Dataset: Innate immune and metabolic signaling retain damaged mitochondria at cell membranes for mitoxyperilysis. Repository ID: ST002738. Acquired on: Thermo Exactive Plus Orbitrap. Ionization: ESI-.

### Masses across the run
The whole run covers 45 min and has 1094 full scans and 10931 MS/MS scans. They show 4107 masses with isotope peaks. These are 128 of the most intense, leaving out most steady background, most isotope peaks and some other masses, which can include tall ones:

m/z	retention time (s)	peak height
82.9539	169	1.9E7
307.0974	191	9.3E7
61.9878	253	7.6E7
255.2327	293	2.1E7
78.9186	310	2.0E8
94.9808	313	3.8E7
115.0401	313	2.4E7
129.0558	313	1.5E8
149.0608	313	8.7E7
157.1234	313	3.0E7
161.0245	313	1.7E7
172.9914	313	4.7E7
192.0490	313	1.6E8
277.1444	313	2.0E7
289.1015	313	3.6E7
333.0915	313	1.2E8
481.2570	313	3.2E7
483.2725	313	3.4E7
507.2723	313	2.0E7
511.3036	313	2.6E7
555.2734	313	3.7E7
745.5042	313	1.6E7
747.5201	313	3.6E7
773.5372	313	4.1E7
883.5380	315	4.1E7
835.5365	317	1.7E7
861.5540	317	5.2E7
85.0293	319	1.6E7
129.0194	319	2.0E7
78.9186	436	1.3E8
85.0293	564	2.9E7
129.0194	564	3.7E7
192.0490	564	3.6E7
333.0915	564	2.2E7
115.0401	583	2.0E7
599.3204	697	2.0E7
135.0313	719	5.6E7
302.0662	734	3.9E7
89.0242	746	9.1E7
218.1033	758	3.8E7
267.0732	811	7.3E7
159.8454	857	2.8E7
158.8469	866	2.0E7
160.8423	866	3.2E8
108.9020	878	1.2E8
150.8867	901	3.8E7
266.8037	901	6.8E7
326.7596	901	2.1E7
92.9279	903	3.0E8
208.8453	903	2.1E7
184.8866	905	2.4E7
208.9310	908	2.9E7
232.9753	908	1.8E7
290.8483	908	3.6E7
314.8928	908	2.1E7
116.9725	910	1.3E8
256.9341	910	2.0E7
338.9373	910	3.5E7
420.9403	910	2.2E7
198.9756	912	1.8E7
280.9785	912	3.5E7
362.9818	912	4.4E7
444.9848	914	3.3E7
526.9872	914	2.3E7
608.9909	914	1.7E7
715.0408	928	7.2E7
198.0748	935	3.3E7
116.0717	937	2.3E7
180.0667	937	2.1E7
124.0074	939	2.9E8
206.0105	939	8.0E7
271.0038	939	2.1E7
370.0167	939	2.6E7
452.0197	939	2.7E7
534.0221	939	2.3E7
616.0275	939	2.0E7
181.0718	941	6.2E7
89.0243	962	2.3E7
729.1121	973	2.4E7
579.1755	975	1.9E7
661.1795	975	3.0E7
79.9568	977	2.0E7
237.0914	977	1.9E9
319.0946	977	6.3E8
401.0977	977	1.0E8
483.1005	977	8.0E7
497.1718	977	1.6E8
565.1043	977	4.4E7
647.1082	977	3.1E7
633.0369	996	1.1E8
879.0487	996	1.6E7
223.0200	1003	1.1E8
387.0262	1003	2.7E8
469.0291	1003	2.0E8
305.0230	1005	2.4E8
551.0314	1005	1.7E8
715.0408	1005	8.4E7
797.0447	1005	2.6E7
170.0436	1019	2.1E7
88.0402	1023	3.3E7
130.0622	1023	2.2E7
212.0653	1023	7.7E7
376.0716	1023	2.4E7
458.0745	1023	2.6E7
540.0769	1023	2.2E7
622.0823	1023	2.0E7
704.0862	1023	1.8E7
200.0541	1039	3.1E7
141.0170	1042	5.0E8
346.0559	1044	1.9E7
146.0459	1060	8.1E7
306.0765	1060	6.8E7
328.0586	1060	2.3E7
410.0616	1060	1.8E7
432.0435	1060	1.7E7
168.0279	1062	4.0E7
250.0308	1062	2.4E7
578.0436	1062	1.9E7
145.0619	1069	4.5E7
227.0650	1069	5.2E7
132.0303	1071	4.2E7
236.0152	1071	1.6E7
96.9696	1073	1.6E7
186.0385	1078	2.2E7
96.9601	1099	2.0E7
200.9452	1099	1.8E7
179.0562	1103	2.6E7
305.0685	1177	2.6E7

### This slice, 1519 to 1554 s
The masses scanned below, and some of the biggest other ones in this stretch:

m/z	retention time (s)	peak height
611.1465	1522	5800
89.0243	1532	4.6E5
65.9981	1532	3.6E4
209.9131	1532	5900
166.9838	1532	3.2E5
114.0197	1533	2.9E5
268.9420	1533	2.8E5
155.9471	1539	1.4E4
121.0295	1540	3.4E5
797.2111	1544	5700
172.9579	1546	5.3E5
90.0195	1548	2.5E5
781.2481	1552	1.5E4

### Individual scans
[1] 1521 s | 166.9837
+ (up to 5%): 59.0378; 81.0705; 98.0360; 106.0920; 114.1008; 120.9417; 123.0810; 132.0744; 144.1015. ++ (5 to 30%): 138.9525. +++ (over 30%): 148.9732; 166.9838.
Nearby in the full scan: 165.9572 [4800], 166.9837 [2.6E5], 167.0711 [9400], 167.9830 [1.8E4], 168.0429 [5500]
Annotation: Probably not a sample metabolite as such: iron adduct ion, FeC3H11O2S-. Confidence 0.82.

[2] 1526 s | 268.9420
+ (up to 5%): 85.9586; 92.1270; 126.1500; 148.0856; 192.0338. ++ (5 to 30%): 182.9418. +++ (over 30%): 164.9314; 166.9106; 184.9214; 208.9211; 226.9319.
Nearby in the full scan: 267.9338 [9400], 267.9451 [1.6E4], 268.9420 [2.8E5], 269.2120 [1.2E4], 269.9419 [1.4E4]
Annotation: Likely inorganic or metal-containing ion. Confidence 0.80.

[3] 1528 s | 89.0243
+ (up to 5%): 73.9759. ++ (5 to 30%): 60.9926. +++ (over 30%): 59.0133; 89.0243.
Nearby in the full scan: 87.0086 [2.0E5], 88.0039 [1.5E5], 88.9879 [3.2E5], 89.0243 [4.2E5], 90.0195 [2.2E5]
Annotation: Best ion formula, uncertain: C3H5O3-. Confidence 0.50.
Peak assignments: 59.0133 C2H3O2- loss of CH2O; 60.9926 CHO3- loss of C2H4; 89.0243 precursor

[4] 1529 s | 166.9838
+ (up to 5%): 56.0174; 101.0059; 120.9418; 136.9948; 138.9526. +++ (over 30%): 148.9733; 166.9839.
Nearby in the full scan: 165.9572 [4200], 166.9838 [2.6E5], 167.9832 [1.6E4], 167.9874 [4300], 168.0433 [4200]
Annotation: Probably not a sample metabolite as such: iron adduct ion, FeC3H11O2S-. Confidence 0.82.

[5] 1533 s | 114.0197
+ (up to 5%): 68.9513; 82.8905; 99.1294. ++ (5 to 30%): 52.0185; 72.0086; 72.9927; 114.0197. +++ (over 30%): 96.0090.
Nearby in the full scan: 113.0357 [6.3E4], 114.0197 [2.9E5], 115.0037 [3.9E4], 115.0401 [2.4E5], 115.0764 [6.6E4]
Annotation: Composition C4H4NO3-; not identified further. Confidence 1.00.
Peak assignments: 52.0185 C3H2N- loss of CH2O3; 72.0086 C2H2NO2- loss of C2H2O; 72.9927 C2HO3- loss of C2H3N; 96.0090 C4H2NO2- loss of H2O; 114.0197 precursor

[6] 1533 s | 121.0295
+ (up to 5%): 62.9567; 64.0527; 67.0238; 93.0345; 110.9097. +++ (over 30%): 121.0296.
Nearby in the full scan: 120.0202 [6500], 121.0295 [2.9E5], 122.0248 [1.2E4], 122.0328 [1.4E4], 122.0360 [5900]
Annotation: Composition C7H5O2-; not identified further.

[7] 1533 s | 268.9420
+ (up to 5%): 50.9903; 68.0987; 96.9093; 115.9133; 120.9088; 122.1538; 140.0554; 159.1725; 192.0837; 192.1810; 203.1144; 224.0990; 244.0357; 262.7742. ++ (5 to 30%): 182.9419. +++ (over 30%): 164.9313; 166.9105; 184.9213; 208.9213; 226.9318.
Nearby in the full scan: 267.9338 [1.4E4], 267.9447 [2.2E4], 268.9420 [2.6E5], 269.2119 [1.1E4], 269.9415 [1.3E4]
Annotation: Likely inorganic or metal-containing ion. Confidence 0.80.

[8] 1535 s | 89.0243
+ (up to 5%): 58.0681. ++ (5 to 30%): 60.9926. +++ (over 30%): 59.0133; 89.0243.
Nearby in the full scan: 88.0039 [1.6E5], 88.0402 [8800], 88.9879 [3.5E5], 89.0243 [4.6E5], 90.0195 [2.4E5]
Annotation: Best ion formula, uncertain: C3H5O3-. Confidence 0.54.
Peak assignments: 59.0133 C2H3O2- loss of CH2O; 60.9926 CHO3- loss of C2H4; 89.0243 precursor

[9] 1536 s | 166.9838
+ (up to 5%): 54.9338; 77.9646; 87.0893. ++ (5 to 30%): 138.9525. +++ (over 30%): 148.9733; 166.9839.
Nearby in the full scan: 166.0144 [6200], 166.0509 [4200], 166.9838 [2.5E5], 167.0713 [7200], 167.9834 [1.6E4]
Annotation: Likely inorganic or metal-containing ion. Confidence 0.80.

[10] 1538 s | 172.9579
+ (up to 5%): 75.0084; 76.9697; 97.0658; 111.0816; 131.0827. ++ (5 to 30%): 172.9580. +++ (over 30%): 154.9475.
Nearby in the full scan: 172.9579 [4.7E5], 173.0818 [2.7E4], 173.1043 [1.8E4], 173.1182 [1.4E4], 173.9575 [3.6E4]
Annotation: Likely inorganic or metal-containing ion. Confidence 0.80.

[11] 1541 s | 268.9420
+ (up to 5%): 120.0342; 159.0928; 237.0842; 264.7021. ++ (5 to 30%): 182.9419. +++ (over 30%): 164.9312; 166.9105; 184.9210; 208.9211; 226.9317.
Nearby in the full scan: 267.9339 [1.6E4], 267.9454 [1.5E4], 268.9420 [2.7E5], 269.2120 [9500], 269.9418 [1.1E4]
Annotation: Likely inorganic or metal-containing ion. Confidence 0.80.

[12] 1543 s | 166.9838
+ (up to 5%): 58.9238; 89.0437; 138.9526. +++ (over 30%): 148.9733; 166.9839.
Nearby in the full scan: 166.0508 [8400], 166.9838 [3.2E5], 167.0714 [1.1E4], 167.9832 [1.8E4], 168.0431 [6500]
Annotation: Likely inorganic or metal-containing ion. This scan alone may not settle the call. Confidence 0.78.

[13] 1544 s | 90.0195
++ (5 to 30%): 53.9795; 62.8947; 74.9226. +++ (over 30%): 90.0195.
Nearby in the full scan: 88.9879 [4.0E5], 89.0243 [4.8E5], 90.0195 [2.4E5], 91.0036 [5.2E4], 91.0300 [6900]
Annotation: Best ion formula, uncertain: C2H4NO3-. This scan alone may not settle the call.

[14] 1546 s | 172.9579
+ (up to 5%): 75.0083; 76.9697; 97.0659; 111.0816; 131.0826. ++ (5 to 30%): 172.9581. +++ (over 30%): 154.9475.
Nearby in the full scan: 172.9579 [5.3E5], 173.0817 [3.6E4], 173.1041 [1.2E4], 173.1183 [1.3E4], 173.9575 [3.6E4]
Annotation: Likely inorganic or metal-containing ion. Confidence 0.80.

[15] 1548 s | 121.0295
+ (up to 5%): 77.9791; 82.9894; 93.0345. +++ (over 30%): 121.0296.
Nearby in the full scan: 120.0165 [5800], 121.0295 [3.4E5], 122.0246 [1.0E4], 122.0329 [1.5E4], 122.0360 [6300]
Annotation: Composition C7H5O2-; not identified further.

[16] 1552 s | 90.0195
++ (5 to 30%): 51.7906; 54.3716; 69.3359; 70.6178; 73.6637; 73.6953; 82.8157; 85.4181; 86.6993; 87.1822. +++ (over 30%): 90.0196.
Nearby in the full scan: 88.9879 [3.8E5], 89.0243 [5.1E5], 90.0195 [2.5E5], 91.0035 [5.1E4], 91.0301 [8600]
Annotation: Composition C2H4NO3-; not identified further. This scan alone may not settle the call. Some main peaks are unassigned, so the spectrum may be mixed.

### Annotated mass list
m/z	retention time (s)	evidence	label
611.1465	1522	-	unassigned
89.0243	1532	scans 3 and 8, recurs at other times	tentatively C3H5O3- (perhaps background, or a peak's tail)
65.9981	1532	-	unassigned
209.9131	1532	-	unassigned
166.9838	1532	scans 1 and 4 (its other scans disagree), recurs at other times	probably an iron adduct ion (perhaps background, or a peak's tail)
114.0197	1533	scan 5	C4H4NO3-
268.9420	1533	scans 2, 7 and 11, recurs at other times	probably an inorganic or metal-containing ion (perhaps background, or a peak's tail)
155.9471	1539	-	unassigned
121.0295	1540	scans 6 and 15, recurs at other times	probably C7H5O2- (perhaps background, or a peak's tail)
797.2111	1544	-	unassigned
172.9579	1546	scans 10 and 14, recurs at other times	probably an inorganic or metal-containing ion (perhaps background, or a peak's tail)
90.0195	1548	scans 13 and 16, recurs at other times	tentatively C2H4NO3- (perhaps background, or a peak's tail)
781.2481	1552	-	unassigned